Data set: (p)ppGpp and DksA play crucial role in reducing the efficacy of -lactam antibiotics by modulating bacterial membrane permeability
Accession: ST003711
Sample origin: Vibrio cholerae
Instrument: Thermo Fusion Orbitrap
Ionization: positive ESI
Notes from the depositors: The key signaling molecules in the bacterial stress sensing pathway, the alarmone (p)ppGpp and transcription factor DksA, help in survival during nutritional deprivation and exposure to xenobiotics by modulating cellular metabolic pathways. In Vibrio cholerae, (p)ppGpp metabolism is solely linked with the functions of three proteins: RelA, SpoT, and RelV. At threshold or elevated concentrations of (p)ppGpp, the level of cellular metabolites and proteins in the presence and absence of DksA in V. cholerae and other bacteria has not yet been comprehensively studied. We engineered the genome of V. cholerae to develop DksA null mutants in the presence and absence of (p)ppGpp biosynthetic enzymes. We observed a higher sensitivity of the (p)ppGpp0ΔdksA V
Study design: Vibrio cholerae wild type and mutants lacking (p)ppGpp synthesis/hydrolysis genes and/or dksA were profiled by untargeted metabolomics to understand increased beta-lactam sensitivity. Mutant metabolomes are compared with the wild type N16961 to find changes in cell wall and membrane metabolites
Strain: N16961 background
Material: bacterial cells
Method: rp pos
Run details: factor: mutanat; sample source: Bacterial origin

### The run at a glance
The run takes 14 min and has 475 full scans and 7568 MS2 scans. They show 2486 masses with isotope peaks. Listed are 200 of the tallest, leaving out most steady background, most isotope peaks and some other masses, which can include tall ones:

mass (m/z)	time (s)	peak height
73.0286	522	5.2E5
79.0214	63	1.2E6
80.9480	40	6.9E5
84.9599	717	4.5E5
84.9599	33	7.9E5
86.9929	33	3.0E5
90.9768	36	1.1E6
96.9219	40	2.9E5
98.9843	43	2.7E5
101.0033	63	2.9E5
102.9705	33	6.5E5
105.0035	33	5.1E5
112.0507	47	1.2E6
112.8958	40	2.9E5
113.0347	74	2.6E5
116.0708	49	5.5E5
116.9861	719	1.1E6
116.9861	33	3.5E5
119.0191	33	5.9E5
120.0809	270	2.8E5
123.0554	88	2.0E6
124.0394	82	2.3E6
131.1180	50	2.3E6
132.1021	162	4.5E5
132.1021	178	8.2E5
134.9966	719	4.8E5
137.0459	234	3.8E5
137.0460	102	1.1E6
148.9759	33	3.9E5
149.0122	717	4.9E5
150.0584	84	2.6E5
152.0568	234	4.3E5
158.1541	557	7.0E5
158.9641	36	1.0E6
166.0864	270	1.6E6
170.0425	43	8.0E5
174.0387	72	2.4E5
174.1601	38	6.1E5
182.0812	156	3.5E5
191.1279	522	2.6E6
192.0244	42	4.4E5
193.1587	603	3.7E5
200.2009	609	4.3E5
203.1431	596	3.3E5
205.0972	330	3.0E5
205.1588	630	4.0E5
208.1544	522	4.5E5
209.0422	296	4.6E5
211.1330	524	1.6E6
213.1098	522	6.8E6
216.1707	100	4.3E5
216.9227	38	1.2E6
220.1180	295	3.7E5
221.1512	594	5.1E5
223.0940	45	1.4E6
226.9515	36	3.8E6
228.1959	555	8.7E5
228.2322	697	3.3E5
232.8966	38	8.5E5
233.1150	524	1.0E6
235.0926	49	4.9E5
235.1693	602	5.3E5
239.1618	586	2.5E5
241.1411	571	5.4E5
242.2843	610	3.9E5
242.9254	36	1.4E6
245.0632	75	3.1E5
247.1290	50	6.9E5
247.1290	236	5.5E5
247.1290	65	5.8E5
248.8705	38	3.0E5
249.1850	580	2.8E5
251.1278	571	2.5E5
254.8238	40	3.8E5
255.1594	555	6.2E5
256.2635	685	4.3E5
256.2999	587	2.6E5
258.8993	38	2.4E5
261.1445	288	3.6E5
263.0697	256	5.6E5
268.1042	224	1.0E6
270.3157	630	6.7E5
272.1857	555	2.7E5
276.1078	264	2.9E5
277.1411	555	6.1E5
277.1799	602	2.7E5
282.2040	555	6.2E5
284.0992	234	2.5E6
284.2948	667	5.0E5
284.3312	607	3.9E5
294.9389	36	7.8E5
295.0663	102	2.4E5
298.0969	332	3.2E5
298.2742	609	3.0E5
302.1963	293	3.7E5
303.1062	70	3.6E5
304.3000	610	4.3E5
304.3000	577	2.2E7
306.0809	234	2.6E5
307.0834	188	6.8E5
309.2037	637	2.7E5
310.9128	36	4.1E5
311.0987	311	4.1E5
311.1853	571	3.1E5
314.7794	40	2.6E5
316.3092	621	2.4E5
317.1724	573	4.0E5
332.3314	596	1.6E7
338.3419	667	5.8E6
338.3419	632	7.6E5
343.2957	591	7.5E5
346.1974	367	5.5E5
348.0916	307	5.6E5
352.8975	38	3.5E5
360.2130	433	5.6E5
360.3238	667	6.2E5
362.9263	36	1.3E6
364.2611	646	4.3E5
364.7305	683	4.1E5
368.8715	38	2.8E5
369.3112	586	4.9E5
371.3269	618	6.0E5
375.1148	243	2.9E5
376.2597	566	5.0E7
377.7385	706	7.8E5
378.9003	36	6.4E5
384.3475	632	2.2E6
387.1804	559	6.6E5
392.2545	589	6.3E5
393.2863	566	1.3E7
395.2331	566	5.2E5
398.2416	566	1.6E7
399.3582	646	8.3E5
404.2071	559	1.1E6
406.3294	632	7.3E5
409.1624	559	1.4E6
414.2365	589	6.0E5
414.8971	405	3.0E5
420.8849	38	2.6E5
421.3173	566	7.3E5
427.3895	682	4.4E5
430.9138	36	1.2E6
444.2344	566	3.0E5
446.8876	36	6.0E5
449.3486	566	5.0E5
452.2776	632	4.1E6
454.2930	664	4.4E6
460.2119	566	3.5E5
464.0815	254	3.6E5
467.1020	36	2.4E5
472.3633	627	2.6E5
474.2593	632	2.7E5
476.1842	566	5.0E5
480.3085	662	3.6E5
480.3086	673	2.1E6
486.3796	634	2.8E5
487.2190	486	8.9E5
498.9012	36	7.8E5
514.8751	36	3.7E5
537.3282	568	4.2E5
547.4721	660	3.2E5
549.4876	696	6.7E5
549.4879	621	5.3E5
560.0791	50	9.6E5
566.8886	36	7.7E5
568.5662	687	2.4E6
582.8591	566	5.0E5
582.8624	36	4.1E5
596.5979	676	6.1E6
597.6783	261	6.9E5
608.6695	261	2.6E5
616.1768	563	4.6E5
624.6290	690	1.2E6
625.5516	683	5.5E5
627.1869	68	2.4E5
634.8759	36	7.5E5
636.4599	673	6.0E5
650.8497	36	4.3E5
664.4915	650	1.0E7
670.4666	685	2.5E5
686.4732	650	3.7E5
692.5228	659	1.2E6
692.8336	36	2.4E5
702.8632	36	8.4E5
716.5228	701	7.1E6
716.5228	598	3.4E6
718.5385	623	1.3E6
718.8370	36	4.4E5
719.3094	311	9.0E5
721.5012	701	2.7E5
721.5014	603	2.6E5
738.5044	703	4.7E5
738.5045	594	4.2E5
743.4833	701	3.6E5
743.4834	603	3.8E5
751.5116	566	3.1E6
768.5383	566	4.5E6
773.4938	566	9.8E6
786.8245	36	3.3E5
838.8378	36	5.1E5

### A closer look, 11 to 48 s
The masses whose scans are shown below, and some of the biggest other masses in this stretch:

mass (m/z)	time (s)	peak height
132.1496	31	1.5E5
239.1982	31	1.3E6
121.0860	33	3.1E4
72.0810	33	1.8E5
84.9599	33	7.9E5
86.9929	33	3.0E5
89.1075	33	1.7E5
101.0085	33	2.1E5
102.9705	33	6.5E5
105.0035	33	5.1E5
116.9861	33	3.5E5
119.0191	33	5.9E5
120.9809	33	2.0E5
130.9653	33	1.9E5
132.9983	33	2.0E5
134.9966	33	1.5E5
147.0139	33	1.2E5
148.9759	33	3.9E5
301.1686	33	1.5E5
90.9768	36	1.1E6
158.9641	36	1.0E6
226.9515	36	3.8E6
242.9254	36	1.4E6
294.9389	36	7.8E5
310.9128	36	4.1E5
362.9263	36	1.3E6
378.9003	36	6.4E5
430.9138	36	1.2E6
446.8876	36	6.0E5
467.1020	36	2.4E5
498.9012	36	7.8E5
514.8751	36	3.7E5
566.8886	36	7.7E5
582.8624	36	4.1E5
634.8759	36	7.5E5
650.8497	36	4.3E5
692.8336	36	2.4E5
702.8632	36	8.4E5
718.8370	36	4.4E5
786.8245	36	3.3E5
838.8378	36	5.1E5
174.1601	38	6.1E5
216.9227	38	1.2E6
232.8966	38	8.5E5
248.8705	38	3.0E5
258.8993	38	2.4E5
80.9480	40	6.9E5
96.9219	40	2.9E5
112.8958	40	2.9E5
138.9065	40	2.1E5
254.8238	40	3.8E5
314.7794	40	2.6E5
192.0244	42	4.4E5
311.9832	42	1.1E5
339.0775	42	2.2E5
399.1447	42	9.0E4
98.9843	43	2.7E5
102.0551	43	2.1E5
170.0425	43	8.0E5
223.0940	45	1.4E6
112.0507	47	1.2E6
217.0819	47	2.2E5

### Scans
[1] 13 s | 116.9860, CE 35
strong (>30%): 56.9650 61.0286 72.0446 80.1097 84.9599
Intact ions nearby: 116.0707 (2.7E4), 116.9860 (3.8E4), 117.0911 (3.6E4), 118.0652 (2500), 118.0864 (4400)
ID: Reads as inorganic or metal-containing ion. A better scan would help confirm this. (p = 0.78) The spectrum may be mixed.

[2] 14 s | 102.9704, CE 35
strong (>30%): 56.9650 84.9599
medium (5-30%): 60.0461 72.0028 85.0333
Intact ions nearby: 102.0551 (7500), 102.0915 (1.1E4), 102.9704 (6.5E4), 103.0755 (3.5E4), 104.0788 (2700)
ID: Reads as inorganic or metal-containing ion. A better scan would help confirm this. (p = 0.78)

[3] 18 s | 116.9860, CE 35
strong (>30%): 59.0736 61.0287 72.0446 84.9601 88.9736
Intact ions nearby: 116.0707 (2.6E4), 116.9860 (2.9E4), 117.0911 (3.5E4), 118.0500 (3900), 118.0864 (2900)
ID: Reads as inorganic or metal-containing ion. A better scan would help confirm this. (p = 0.78) The spectrum may be mixed.

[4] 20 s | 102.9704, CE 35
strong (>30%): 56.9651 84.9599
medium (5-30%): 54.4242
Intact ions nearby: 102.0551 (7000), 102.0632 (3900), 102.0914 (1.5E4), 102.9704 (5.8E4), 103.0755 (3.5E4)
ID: Reads as inorganic or metal-containing ion. A better scan would help confirm this. (p = 0.78)

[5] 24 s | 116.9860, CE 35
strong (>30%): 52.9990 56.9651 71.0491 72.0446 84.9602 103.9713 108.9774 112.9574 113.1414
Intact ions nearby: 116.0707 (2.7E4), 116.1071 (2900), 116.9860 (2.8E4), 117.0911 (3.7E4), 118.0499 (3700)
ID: Reads as inorganic or metal-containing ion. A better scan would help confirm this. (p = 0.78) The spectrum may be mixed.

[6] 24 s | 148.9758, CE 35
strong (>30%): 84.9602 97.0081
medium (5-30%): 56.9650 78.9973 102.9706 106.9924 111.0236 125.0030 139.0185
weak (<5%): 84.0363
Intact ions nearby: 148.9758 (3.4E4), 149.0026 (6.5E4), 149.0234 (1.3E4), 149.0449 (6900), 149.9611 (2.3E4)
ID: Reads as inorganic or metal-containing ion. A better scan would help confirm this. (p = 0.78) The spectrum may be mixed.

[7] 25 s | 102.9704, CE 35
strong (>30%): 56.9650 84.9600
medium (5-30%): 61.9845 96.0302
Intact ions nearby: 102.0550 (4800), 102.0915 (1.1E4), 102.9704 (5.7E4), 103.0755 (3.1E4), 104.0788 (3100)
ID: Reads as inorganic or metal-containing ion. (p = 0.65)

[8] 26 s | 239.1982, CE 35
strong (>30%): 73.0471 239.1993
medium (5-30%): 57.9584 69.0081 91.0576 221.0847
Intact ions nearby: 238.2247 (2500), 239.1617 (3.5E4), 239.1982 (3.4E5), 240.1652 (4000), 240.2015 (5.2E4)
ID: Reads as siloxane background ion. (p = 0.95)

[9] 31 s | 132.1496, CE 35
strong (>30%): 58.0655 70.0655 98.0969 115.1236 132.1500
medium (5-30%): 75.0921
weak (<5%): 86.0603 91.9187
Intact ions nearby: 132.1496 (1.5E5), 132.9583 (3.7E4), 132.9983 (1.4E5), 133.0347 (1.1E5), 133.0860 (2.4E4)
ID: Ion formula C6H18N3+; adduct and structure open. (p = 1.00). Class: Organonitrogen compounds.
Peak assignments:
  58.0655: C3H8N+ (loss of C3H10N2)
  70.0655: C4H8N+
  75.0921: C3H11N2+ (loss of C3H7N)
  115.1236: C6H15N2+ (loss of NH3)
  132.1500: precursor

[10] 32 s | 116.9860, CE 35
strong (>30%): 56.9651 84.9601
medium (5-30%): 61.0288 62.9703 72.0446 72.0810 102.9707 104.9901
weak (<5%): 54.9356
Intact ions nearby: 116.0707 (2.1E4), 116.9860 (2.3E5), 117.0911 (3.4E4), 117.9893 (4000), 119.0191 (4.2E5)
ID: Reads as inorganic or metal-containing ion. (p = 0.80)

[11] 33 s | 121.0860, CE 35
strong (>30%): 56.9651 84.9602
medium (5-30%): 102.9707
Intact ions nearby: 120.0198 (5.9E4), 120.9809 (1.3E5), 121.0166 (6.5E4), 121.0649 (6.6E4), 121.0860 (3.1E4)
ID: Ion formula probably C5H13O3+. Another ion of the same compound would help confirm this. Some main peaks are unassigned, so the spectrum may be mixed. The spectrum may be mixed.

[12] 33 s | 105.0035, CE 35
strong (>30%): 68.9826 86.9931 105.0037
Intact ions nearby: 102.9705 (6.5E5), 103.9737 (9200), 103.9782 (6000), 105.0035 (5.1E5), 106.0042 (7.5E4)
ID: Probably not a sample metabolite as such: magnesium adduct ion, MgCH5O4+. (p = 0.92)

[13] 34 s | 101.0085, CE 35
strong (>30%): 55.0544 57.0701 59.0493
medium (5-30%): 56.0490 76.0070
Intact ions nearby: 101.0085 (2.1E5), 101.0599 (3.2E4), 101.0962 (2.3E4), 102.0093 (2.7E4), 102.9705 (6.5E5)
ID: Not annotated.

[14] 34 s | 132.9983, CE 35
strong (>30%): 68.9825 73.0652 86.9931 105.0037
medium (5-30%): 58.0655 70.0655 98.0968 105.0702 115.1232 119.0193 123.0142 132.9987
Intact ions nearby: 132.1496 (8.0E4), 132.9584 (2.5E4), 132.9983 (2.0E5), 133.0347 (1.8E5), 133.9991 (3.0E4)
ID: Probably not a sample metabolite as such: magnesium adduct ion, MgC2H5O5+. (p = 0.75) The spectrum may be mixed.

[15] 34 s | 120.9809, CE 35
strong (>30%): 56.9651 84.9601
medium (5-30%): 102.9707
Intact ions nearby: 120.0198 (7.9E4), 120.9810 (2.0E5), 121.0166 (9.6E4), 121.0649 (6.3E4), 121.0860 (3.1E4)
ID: Reads as inorganic or metal-containing ion. (p = 0.80) The spectrum may be mixed.

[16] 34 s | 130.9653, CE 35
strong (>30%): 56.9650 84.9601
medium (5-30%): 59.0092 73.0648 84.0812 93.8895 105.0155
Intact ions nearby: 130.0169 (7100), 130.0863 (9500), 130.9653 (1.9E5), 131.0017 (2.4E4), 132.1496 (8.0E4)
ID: Reads as inorganic or metal-containing ion. (p = 0.80)

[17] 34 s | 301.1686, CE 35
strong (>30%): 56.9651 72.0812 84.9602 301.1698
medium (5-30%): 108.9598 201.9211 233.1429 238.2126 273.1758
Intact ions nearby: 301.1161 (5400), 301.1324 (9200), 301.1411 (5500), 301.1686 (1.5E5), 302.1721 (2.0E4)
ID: Mass differences fit CO to 273.1758. Low-mass fragments fit 72.0812 C4H10N+.

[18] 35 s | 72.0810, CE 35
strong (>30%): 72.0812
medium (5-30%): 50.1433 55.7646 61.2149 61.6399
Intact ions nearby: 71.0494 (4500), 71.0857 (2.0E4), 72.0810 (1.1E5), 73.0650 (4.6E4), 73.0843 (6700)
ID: Ion formula probably C4H10N+. Another ion of the same compound would help confirm this.

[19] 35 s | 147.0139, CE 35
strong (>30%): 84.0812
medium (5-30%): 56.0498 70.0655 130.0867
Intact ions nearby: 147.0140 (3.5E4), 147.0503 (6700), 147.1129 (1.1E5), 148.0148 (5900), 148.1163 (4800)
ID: No annotation. The spectrum may be mixed.

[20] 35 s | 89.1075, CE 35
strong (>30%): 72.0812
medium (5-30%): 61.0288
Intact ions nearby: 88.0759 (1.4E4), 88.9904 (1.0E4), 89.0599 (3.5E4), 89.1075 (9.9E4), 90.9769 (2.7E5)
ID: [M+H]+ of C4H12N2: Putrescine, NCCCCN. (p = 0.93). Class: Organonitrogen compounds.
Possible structures for C4H12N2 [M+H]+ (probability):
  Putrescine, NCCCCN (0.93)
  not listed (0.07)
Peak assignments:
  72.0812: C4H10N+ (loss of NH3)

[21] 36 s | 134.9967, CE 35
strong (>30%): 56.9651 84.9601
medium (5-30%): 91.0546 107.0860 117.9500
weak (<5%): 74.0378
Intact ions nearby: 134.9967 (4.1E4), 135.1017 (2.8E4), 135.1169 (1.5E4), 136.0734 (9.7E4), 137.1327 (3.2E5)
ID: Probably not a sample metabolite as such: calcium adduct ion, CaC2H7O4+. (p = 0.78) The spectrum may be mixed.

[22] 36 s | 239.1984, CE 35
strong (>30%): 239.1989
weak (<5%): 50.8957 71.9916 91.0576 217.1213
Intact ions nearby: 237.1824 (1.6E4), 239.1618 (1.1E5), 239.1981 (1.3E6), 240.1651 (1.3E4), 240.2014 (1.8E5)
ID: Reads as siloxane background ion. A better scan would help confirm this. (p = 0.93)

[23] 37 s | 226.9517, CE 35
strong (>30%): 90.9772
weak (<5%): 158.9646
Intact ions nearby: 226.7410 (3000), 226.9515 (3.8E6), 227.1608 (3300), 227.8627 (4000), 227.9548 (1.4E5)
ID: Reads as salt cluster ion. (p = 0.97)

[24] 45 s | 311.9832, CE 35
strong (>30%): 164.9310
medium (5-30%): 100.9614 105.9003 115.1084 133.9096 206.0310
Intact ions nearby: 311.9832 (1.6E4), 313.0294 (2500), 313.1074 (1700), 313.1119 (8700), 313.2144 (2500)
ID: Reads as inorganic or metal-containing ion. (p = 0.65)

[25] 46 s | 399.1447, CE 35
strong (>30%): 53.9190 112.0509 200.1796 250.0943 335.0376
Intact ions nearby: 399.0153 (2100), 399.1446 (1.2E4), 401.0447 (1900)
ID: [M]+ of C15H23N6O5S: S-adenosyl-L-methionine, C[S+](CCC(N)C(=O)O)CC1OC(n2cnc3c(N)ncnc32)C(O)C1O. (p = 0.96). Class: 5'-deoxyribonucleosides.
Possible structures for C15H23N6O5S [M]+ (probability):
  S-adenosyl-L-methionine, C[S+](CCC(N)C(=O)O)CC1OC(n2cnc3c(N)ncnc32)C(O)C1O (0.96)
  not listed (0.04)
Peak assignments:
  112.0509: C4H6N3O+
  250.0943: C10H12N5O3+ (piece *CC1OC(n2cnc3c(N)ncnc32)C(O)C1O)

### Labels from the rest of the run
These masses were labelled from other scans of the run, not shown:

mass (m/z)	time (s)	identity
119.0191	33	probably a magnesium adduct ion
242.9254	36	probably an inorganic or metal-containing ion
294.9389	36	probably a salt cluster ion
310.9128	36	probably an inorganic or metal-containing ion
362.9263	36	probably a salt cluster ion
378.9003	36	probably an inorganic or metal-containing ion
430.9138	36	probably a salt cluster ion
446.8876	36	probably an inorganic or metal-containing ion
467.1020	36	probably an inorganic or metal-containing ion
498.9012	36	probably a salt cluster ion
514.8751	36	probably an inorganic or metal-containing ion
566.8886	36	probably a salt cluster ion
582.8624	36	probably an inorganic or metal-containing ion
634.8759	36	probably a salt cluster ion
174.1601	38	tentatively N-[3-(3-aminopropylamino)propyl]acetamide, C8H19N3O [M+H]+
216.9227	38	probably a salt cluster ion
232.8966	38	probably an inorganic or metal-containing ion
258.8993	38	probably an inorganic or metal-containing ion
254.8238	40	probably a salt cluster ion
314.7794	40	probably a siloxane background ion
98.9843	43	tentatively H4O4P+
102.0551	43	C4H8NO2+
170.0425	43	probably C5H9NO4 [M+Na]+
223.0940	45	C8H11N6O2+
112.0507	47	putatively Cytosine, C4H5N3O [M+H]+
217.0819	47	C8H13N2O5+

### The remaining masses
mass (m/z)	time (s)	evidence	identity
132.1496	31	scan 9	C6H18N3+
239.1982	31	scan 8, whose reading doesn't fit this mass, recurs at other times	unknown (perhaps background, or a peak's tail)
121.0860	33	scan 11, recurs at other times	tentatively C5H13O3+ (the spectrum may be mixed) (perhaps background, or a peak's tail)
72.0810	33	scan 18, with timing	probably [M+H-NH3]+ of the molecule that gives 89.1075 (Putrescine)
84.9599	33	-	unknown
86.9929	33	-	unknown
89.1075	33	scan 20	Putrescine, C4H12N2 [M+H]+
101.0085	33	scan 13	unknown
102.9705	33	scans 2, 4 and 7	probably an inorganic or metal-containing ion
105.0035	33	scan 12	probably a magnesium adduct ion
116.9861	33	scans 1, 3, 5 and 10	probably an inorganic or metal-containing ion
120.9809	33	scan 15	probably an inorganic or metal-containing ion
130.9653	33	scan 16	probably an inorganic or metal-containing ion
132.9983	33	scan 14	probably a magnesium adduct ion
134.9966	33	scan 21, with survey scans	probably an isotope peak of 132.9983
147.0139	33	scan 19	unknown
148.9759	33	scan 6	probably an inorganic or metal-containing ion
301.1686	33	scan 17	unknown
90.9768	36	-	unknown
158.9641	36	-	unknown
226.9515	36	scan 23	probably a salt cluster ion
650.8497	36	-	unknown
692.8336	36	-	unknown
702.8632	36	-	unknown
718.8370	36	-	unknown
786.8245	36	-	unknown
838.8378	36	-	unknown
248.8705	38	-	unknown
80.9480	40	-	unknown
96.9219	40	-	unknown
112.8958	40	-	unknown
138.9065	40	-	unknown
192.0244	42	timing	probably [M+2Na-H]+ of the molecule that gives 170.0425 (C5H9NO4)
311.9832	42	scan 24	probably an inorganic or metal-containing ion
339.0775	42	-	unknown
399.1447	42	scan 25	S-adenosyl-L-methionine, C15H23N6O5S [M]+

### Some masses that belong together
- At 33 s, 2 masses probably come from one molecule, Putrescine (C4H12N2): 89.1075 [M+H]+ and 72.0810 [M+H-NH3]+.
- At 43 s, 2 masses probably come from one molecule, C5H9NO4: 170.0425 [M+Na]+ and 192.0244 [M+2Na-H]+.